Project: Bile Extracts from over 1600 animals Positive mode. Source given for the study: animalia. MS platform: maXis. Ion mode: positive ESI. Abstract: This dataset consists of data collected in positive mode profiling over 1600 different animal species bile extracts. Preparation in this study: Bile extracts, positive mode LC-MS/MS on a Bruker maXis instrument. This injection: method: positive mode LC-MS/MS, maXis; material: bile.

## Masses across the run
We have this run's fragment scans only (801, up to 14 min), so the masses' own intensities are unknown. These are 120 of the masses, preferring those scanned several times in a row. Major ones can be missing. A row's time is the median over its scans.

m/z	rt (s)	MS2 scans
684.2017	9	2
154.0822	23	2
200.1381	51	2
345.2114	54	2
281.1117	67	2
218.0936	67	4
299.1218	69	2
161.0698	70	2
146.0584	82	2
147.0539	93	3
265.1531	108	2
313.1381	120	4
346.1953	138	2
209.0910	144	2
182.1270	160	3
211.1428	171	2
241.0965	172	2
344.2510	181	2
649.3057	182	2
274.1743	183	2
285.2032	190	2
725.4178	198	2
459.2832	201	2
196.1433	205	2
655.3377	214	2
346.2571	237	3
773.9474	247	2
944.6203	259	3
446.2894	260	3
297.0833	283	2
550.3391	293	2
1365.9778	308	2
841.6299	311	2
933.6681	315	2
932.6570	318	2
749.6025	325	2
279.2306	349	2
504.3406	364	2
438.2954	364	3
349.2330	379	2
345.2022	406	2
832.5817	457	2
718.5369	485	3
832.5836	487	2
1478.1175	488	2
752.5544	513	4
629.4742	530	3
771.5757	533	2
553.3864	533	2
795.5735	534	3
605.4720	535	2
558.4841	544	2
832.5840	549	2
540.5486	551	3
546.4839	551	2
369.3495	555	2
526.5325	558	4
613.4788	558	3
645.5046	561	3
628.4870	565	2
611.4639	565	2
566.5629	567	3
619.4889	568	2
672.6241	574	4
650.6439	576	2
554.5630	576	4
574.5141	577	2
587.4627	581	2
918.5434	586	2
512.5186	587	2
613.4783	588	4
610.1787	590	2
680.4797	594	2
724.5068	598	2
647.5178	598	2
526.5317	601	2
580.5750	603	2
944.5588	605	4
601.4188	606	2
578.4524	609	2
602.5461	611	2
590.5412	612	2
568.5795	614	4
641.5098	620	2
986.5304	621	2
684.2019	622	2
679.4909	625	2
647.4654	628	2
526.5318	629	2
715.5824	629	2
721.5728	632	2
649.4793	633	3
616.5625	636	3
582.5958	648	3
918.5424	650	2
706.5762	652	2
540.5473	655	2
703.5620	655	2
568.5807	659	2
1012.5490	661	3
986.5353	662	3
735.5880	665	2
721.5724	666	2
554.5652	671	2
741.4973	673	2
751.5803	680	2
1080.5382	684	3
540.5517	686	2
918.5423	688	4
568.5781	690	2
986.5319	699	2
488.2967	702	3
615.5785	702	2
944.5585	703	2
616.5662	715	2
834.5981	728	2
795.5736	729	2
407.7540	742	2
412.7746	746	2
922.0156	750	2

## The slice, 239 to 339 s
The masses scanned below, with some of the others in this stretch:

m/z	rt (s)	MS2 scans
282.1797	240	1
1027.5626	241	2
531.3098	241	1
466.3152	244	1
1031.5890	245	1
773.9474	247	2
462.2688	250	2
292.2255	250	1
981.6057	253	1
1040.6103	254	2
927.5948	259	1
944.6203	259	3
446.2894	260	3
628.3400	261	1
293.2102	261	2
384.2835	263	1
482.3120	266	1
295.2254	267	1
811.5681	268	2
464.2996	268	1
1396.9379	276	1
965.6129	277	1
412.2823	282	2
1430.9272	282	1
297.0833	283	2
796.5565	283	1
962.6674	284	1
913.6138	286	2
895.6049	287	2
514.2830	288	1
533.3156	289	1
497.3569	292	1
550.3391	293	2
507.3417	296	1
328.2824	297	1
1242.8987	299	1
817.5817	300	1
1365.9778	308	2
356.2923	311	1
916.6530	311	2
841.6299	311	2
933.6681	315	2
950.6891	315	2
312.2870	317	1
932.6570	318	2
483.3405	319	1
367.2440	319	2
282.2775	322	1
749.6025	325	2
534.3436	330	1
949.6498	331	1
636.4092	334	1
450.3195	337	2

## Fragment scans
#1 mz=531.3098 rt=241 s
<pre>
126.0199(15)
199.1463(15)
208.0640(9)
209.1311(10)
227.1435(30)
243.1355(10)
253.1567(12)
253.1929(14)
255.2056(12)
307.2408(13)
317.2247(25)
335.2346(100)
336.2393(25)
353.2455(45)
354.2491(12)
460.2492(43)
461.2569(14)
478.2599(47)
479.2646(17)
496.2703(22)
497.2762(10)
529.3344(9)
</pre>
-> C26H47N2O7S+; most likely C26H43NO7S as [M+NH4]+. No structure assigned.
Annotated peaks: m/z 126.0199 C2H8NO3S+ | m/z 199.1463 C15H19+ | m/z 208.0640 C7H14NO4S+ | m/z 243.1355 C16H19O2+ | m/z 253.1929 C19H25+ | m/z 255.2056 C14H27N2O2+ | m/z 460.2492 C26H38NO4S+ | m/z 478.2599 C26H40NO5S+ (2 H2O + NH3 lost) | m/z 496.2703 C26H42NO6S+ (H2O + NH3 lost)
Candidates for C26H43NO7S [M+NH4]+, with the chance of each: 7-oxo-taurodeoxycholate, CC(CCC(=O)NCCS(=O)(=O)O)C1CCC2C3C(=O)CC4CC(O)CCC4(C)C3CC(O)C12C, p=48% | not listed, p=52%

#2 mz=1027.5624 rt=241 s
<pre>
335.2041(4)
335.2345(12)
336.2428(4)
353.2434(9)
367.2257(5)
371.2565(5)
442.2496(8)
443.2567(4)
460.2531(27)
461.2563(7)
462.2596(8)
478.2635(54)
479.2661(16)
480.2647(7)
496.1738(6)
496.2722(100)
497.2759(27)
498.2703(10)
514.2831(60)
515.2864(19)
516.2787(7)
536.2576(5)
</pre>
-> Elutes with scan 1, and the two masses fit one molecule, C26H43NO7S, as [M+NH4]+ there and [2M+H]+ here. So this ion is probably C52H87N2O14S2+.
Annotated peaks: m/z 442.2496 C33H32N+ | m/z 480.2647 C36H34N+

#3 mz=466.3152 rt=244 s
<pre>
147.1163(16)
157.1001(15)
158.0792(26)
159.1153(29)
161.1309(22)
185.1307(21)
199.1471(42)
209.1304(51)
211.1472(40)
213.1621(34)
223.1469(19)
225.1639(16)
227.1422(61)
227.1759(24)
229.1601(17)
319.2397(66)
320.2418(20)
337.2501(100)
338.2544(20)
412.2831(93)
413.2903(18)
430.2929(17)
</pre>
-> Putatively glycocholic acid (C26H43NO6, [M+H]+): CC(CCC(=O)NCC(=O)O)C1CCC2C3C(O)CC4CC(O)CCC4(C)C3CC(O)C12C.
Annotated peaks: m/z 147.1163 C11H15+ | m/z 157.1001 C12H13+ | m/z 158.0792 C7H12NO3+ from *C(C)CCC(=O)NCC(=O)O | m/z 159.1153 C12H15+ | m/z 161.1309 C12H17+ | m/z 185.1307 C14H17+ | m/z 199.1471 C15H19+ | m/z 209.1304 C16H17+ | m/z 211.1472 C16H19+ | m/z 213.1621 C16H21+ | m/z 223.1469 C17H19+ | m/z 225.1639 C17H21+ | m/z 227.1422 C16H19O+ | m/z 319.2397 C24H31+ | m/z 337.2501 C24H33O+ | m/z 412.2831 C26H38NO3+ (3 H2O lost)

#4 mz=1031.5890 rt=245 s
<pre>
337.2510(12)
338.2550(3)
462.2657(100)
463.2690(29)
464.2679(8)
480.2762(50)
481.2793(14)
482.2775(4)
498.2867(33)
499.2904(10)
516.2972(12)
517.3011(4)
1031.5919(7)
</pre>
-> Ion formula C52H91N2O14S2+; adduct and structure open. Class: Steroids and steroid derivatives.

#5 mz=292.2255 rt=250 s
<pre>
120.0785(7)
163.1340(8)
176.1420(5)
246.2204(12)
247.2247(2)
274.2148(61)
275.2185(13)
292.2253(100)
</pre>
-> C18H30NO2+; most likely C18H29NO2 as [M+H]+. No structure assigned.
Annotated peaks: m/z 176.1420 C12H18N+ (C6H12O2 lost) | m/z 246.2204 C17H28N+ (CH2O2 lost) | m/z 274.2148 C18H28NO+ (H2O lost) | m/z 292.2253 precursor

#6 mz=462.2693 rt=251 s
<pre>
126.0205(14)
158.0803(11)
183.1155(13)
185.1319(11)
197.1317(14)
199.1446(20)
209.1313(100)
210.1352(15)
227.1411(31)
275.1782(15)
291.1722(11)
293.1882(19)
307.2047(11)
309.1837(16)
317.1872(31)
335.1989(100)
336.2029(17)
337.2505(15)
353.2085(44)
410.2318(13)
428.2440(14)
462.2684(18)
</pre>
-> Tentative composition C26H40NO4S+. A better scan would help confirm this.
Annotated peaks: m/z 126.0205 C2H8NO3S+ | m/z 158.0803 C7H12NO3+ | m/z 183.1155 C14H15+ | m/z 185.1319 C14H17+ | m/z 197.1317 C15H17+ | m/z 209.1313 C16H17+ | m/z 227.1411 C16H19O+ | m/z 293.1882 C21H25O+ | m/z 317.1872 C23H25O+ | m/z 335.1989 C23H27O2+ | m/z 337.2505 C24H33O+ (C2H7NO3S lost) | m/z 353.2085 C23H29O3+ | m/z 410.2318 C22H36NO4S+ (C4H4 lost) | m/z 462.2684 precursor

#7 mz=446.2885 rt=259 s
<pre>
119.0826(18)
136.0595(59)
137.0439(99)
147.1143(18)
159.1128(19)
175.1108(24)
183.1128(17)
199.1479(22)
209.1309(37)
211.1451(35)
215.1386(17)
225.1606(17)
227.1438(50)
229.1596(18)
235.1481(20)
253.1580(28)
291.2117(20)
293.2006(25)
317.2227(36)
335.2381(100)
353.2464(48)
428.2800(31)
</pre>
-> Tentative composition C26H40NO5+.
Annotated peaks: m/z 136.0595 C4H10NO4+ | m/z 137.0439 C4H9O5+ | m/z 175.1108 C12H15O+ | m/z 199.1479 C15H19+ | m/z 209.1309 C16H17+ | m/z 211.1451 C16H19+ | m/z 225.1606 C17H21+ | m/z 227.1438 C16H19O+ | m/z 229.1596 C16H21O+ | m/z 235.1481 C18H19+ | m/z 253.1580 C18H21O+ (C8H19NO4 lost) | m/z 317.2227 C24H29+ | m/z 335.2381 C24H31O+ | m/z 353.2464 C24H33O2+ (C2H7NO3 lost) | m/z 428.2800 C26H38NO4+ (H2O lost)

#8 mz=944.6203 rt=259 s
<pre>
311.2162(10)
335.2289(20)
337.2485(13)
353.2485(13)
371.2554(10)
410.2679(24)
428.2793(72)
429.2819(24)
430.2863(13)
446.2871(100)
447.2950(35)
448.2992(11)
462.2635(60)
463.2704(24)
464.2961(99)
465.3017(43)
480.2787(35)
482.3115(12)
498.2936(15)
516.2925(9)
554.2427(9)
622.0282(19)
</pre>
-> C52H86N3O12+; most likely C26H41NO6 as [2M+NH4]+. No structure assigned. This ion alone may not settle the call.
Annotated peaks: m/z 311.2162 C13H31N2O6+ | m/z 410.2679 C26H36NO3+

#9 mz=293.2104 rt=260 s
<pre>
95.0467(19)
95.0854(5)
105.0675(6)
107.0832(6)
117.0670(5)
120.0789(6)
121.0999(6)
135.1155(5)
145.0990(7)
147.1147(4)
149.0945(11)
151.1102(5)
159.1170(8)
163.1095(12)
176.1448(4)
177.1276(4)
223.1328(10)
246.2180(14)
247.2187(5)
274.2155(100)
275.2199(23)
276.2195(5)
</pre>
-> Tentative composition C18H29O3+.

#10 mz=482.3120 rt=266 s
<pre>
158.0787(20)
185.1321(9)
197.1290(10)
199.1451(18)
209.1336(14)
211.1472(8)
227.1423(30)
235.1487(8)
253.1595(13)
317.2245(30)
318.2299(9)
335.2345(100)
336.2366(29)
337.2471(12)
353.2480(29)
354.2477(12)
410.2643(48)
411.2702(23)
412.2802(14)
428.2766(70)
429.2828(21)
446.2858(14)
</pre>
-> C26H44NO7+; most likely C26H43NO7 as [M+H]+. No structure assigned.
Annotated peaks: m/z 185.1321 C14H17+ | m/z 211.1472 C16H19+ | m/z 227.1423 C16H19O+ | m/z 235.1487 C18H19+ | m/z 253.1595 C18H21O+ | m/z 317.2245 C24H29+ | m/z 335.2345 C24H31O+ | m/z 353.2480 C24H33O2+ | m/z 354.2477 C16H36NO7+ (C10H8 lost) | m/z 428.2766 C26H38NO4+ (3 H2O lost) | m/z 446.2858 C26H40NO5+ (2 H2O lost)
Candidates for C26H43NO7 [M+H]+, with the chance of each: CC(CCC(=O)NCC(=O)O)C1CCC2C3C(O)CC4C(O)C(O)CCC4(C)C3CC(O)C12C, p=6% | CC(CCC(=O)NCC(=O)O)C1CCC2C3C(O)C(O)C4CC(O)CCC4(C)C3CC(O)C12C (in silico), p=5% | CC(CCC(=O)NCC(=O)O)C1CCC2C3C(O)CC4CC(O)CC(O)C4(C)C3CC(O)C12C (in silico), p=3% | not listed, p=86%

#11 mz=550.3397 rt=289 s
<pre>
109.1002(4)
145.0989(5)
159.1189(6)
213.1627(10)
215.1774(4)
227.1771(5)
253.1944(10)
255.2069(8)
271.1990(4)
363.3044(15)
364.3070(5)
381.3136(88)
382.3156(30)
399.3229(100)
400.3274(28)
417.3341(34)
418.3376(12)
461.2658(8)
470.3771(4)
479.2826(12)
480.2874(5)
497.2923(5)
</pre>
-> Ion formula C27H52NO8S+; adduct and structure open.

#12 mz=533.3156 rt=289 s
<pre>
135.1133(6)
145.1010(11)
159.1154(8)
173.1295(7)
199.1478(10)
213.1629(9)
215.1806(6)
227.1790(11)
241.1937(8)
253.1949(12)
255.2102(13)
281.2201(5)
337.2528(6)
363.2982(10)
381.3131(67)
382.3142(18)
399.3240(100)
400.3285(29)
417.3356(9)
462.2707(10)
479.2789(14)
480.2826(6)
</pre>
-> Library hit: CC(CCCC(C)(O)COS(=O)(=O)O)C1CCC2C3C(O)CC4CC(O)CCC4(C)C3CC(O)C12C; C27H48O8S; [M+H]+.
Annotated peaks: m/z 145.1010 C11H13+ | m/z 159.1154 C12H15+ | m/z 199.1478 C15H19+ | m/z 213.1629 C16H21+ | m/z 215.1806 C13H27S+ | m/z 227.1790 C17H23+ | m/z 241.1937 C18H25+ | m/z 255.2102 C19H27+ | m/z 381.3131 C24H45OS+ (C3H4O7 lost) | m/z 399.3240 C24H47O2S+ (C3H2O6 lost) | m/z 417.3356 C24H49O3S+ (C3O5 lost) | m/z 479.2789 C27H43O5S+ (3 H2O lost)

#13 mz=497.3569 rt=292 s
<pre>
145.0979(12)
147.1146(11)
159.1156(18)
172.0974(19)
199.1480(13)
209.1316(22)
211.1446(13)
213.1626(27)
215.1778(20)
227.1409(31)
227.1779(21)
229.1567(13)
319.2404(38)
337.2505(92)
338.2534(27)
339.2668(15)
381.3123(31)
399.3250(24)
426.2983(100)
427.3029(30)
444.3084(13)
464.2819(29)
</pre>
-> Likely Ala-CA, CC(NC(=O)CCC(C)C1CCC2C3C(O)CC4CC(O)CCC4(C)C3CC(O)C12C)C(=O)O or a close isomer (C27H45NO6, [M+NH4]+).
Annotated peaks: m/z 145.0979 C6H13N2O2+ | m/z 147.1146 C11H15+ | m/z 159.1156 C12H15+ | m/z 172.0974 C8H14NO3+ | m/z 199.1480 C15H19+ | m/z 209.1316 C16H17+ | m/z 211.1446 C11H19N2O2+ | m/z 213.1626 C16H21+ | m/z 215.1778 C16H23+ | m/z 227.1409 C16H19O+ | m/z 227.1779 C17H23+ | m/z 229.1567 C16H21O+ | m/z 319.2404 C24H31+ | m/z 337.2505 C24H33O+ | m/z 339.2668 C24H35O+ | m/z 381.3123 C22H41N2O3+ (C5H8O3 lost) | m/z 426.2983 C27H40NO3+ | m/z 444.3084 C27H42NO4+ (2 H2O + NH3 lost)

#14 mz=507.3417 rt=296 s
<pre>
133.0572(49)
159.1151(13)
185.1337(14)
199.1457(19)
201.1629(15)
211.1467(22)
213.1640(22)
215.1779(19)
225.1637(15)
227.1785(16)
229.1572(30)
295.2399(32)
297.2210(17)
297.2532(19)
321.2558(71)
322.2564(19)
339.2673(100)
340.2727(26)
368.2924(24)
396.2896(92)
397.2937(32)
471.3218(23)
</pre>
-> C28H47N2O6+; most likely C28H46N2O6 as [M+H]+. No structure assigned. Class: Steroids and steroid derivatives.
Annotated peaks: m/z 159.1151 C12H15+ | m/z 199.1457 C15H19+ | m/z 201.1629 C15H21+ | m/z 211.1467 C16H19+ | m/z 213.1640 C16H21+ | m/z 215.1779 C16H23+ | m/z 225.1637 C17H21+ | m/z 227.1785 C17H23+ | m/z 229.1572 C16H21O+ | m/z 295.2399 C22H31+ | m/z 297.2210 C21H29O+ | m/z 297.2532 C17H33N2O2+ | m/z 339.2673 C24H35O+ (C4H12N2O5 lost) | m/z 368.2924 C25H38NO+ (C3H9NO5 lost) | m/z 396.2896 C26H38NO2+ | m/z 471.3218 C28H43N2O4+ (2 H2O lost)

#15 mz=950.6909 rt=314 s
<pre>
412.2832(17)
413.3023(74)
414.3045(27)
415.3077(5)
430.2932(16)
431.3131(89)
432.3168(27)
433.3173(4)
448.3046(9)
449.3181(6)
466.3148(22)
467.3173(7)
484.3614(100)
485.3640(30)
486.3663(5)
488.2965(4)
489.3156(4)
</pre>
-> Likely CC(CCCC(CO)C(=O)O)C1CCC2C3C(O)CC4CC(O)CCC4(C)C3CC(O)C12C or a close isomer (C27H46O6, [2M+NH4]+). This ion alone may not settle the call.
Annotated peaks: m/z 412.2832 C26H38NO3+ | m/z 413.3023 C27H41O3+ | m/z 430.2932 C26H40NO4+ | m/z 431.3131 C27H43O4+ | m/z 448.3046 C26H42NO5+ | m/z 449.3181 C34H41+ | m/z 466.3148 C26H44NO6+ | m/z 484.3614 C27H50NO6+

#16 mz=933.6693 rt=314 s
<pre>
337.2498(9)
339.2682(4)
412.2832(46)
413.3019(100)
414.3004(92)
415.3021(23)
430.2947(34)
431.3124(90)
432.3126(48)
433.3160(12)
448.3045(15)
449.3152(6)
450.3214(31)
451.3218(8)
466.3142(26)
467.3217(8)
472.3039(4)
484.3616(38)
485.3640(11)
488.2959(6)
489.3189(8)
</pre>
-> Appears at about the same time as scan 15, and the two masses fit one molecule, C27H46O6, as [2M+NH4]+ there and [2M+H]+ here. The ion is then C54H93O12+.

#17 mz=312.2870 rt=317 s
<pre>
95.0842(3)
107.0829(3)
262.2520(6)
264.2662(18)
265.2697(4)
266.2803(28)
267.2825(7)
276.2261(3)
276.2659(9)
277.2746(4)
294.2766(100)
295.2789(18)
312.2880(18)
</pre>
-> Ion formula C19H38NO2+; adduct and structure open.
Annotated peaks: m/z 262.2520 C18H32N+ | m/z 264.2662 C18H34N+ (CH4O2 lost) | m/z 266.2803 C18H36N+ (CH2O2 lost) | m/z 276.2659 C19H34N+ (2 H2O lost) | m/z 294.2766 C19H36NO+ (H2O lost) | m/z 312.2880 precursor

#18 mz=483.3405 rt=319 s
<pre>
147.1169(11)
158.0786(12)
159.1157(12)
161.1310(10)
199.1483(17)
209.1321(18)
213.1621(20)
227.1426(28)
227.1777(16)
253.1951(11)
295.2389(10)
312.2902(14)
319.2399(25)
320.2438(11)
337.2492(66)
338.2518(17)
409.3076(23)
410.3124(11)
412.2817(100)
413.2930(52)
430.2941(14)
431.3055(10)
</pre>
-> Formula C26H43NO6, ion [M+NH4]+. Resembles glycocholic acid (CC(CCC(=O)NCC(=O)O)C1CCC2C3C(O)CC4CC(O)CCC4(C)C3CC(O)C12C) but not peak for peak; possibly an isomer.
Annotated peaks: m/z 147.1169 C11H15+ | m/z 159.1157 C12H15+ | m/z 161.1310 C12H17+ | m/z 199.1483 C15H19+ | m/z 209.1321 C16H17+ | m/z 213.1621 C16H21+ | m/z 227.1426 C16H19O+ | m/z 227.1777 C17H23+ | m/z 295.2389 C17H31N2O2+ (C9H16O4 lost) | m/z 319.2399 C24H31+ | m/z 412.2817 C26H38NO3+ | m/z 430.2941 C26H40NO4+ (2 H2O + NH3 lost)

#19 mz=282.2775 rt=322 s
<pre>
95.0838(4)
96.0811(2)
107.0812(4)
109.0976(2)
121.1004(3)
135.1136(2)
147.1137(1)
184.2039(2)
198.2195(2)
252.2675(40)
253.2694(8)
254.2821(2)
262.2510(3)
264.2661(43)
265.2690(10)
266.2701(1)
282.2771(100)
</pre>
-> Ion formula C18H36NO+; adduct and structure open.
Annotated peaks: m/z 95.0838 C7H11+ (C11H25NO lost) | m/z 121.1004 C9H13+ | m/z 198.2195 C13H28N+ (C5H8O lost) | m/z 252.2675 C17H34N+ (CH2O lost) | m/z 254.2821 C17H36N+ (CO lost) | m/z 264.2661 C18H34N+ (H2O lost) | m/z 282.2771 precursor

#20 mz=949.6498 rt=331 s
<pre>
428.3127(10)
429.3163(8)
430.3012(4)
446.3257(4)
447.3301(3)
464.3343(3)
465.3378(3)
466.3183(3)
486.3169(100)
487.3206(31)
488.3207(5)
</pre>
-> Ion formula C54H90N2NaO10+; adduct and structure open. Class: Steroids and steroid derivatives.

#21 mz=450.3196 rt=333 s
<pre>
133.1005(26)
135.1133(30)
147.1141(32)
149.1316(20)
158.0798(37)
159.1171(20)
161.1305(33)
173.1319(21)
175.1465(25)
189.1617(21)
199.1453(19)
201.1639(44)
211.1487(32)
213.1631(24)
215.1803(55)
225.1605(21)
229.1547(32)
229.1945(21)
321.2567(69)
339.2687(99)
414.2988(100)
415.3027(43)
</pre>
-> [M+H]+ of C26H43NO5, probably Glycoursodeoxycholic acid, CC(CCC(=O)NCC(=O)O)C1CCC2C3C(O)CC4CC(O)CCC4(C)C3CCC12C.
Annotated peaks: m/z 133.1005 C10H13+ | m/z 149.1316 C11H17+ | m/z 158.0798 C7H12NO3+ from *C(C)CCC(=O)NCC(=O)O | m/z 159.1171 C12H15+ | m/z 161.1305 C12H17+ | m/z 173.1319 C13H17+ | m/z 175.1465 C13H19+ | m/z 189.1617 C14H21+ | m/z 199.1453 C15H19+ | m/z 201.1639 C15H21+ | m/z 211.1487 C16H19+ | m/z 213.1631 C16H21+ | m/z 215.1803 C16H23+ | m/z 225.1605 C17H21+ | m/z 229.1945 C17H25+ | m/z 321.2567 C24H33+ | m/z 339.2687 C24H35O+ | m/z 414.2988 C26H40NO3+ (2 H2O lost)
Candidates for C26H43NO5 [M+H]+, with the chance of each: Glycoursodeoxycholic acid, CC(CCC(=O)NCC(=O)O)C1CCC2C3C(O)CC4CC(O)CCC4(C)C3CCC12C, p=82% | glycodeoxycholic acid, CC(CCC(=O)NCC(=O)O)C1CCC2C3CCC4CC(O)CCC4(C)C3CC(O)C12C, p=3% | not listed, p=15%

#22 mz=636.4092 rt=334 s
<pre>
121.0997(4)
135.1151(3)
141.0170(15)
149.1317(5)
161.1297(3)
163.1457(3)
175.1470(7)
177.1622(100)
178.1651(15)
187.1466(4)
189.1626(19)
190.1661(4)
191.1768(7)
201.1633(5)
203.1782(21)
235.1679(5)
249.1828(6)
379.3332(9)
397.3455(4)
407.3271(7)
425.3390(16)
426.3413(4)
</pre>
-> C35H58NO9+; most likely C35H54O9 as [M+NH4]+. No structure assigned.
Annotated peaks: m/z 121.0997 C9H13+ | m/z 141.0170 C6H5O4+ | m/z 149.1317 C11H17+ | m/z 175.1470 C13H19+ | m/z 177.1622 C13H21+ | m/z 189.1626 C14H21+ | m/z 191.1768 C14H23+ | m/z 201.1633 C15H21+ | m/z 203.1782 C15H23+ | m/z 235.1679 C15H23O2+ | m/z 249.1828 C16H25O2+ | m/z 379.3332 C28H43+ | m/z 407.3271 C29H43O+ | m/z 425.3390 C29H45O2+

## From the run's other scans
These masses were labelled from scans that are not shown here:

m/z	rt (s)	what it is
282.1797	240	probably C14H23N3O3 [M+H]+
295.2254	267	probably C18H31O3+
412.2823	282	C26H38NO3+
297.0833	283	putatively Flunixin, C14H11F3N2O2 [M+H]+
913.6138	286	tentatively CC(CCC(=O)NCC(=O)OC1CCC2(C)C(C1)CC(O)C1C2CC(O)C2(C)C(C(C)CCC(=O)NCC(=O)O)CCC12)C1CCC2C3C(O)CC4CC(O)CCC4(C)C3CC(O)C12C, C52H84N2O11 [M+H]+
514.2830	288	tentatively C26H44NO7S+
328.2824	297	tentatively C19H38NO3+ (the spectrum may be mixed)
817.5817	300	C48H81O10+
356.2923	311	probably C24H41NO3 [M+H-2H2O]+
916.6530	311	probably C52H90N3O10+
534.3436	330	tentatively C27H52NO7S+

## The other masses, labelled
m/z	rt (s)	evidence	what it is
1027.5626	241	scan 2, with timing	probably [2M+H]+ of the molecule that gives 531.3098 (C26H43NO7S)
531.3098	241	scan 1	probably C26H43NO7S [M+NH4]+
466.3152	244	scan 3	putatively glycocholic acid, C26H43NO6 [M+H]+
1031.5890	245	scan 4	C52H91N2O14S2+
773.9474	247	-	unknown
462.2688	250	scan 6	tentatively C26H40NO4S+
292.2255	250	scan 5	probably C18H29NO2 [M+H]+
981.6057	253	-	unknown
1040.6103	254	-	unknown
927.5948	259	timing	probably [2M+H]+ of the molecule that gives 944.6203 (C26H41NO6)
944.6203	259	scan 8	probably C26H41NO6 [2M+NH4]+
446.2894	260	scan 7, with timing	probably [M+H-H2O]+ of the molecule that gives 944.6203 (C26H41NO6)
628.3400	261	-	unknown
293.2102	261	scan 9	tentatively C18H29O3+
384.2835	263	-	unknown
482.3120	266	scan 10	probably C26H43NO7 [M+H]+
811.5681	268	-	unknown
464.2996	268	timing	probably [M+H-H2O]+ of the molecule that gives 482.3120 (C26H43NO7)
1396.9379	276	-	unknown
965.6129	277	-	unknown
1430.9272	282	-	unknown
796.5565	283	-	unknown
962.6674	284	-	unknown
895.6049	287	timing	probably [M+H-H2O]+ of the molecule that gives 913.6138 (C52H84N2O11)
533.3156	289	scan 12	putatively CC(CCCC(C)(O)COS(=O)(=O)O)C1CCC2C3C(O)CC4CC(O)CCC4(C)C3CC(O)C12C, C27H48O8S [M+H]+
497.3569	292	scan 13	likely Ala-CA or an isomer, C27H45NO6 [M+NH4]+
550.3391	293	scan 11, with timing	probably [M+NH4]+ of the molecule that gives 533.3156 (C27H48O8S)
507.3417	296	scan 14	probably C28H46N2O6 [M+H]+
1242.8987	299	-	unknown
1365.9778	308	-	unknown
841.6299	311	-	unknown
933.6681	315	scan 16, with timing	probably [2M+H]+ of the molecule that gives 950.6891 (C27H46O6)
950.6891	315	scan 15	likely CC(CCCC(CO)C(=O)O)C1CCC2C3C(O)CC4CC(O)CCC4(C)C3CC(O)C12C or an isomer, C27H46O6 [2M+NH4]+
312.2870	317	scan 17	C19H38NO2+
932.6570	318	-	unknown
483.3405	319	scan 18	tentatively glycocholic acid or an isomer, C26H43NO6 [M+NH4]+
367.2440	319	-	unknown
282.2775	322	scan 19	C18H36NO+
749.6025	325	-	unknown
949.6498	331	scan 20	C54H90N2NaO10+
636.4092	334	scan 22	probably C35H54O9 [M+NH4]+
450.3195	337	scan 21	likely Glycoursodeoxycholic acid, C26H43NO5 [M+H]+

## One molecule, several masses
- At 241 s, 2 masses probably come from one molecule, C26H43NO7S: 531.3098 [M+NH4]+ and 1027.5626 [2M+H]+.
- At 259 s, 3 masses probably come from one molecule, C26H41NO6: 944.6203 [2M+NH4]+, 446.2894 [M+H-H2O]+ and 927.5948 [2M+H]+.
- At 266 s, 2 masses probably come from one molecule, C26H43NO7: 482.3120 [M+H]+ and 464.2996 [M+H-H2O]+.
- At 286 s, 2 masses probably come from one molecule, tentatively CC(CCC(=O)NCC(=O)OC1CCC2(C)C(C1)CC(O)C1C2CC(O)C2(C)C(C(C)CCC(=O)NCC(=O)O)CCC12)C1CCC2C3C(O)CC4CC(O)CCC4(C)C3CC(O)C12C (C52H84N2O11): 913.6138 [M+H]+ and 895.6049 [M+H-H2O]+.
- At 289 s, 2 masses probably come from one molecule, putatively CC(CCCC(C)(O)COS(=O)(=O)O)C1CCC2C3C(O)CC4CC(O)CCC4(C)C3CC(O)C12C (C27H48O8S): 533.3156 [M+H]+ and 550.3391 [M+NH4]+.
- At 315 s, 2 masses probably come from one molecule, likely CC(CCCC(CO)C(=O)O)C1CCC2C3C(O)CC4CC(O)CCC4(C)C3CC(O)C12C or an isomer (C27H46O6): 950.6891 [2M+NH4]+ and 933.6681 [2M+H]+.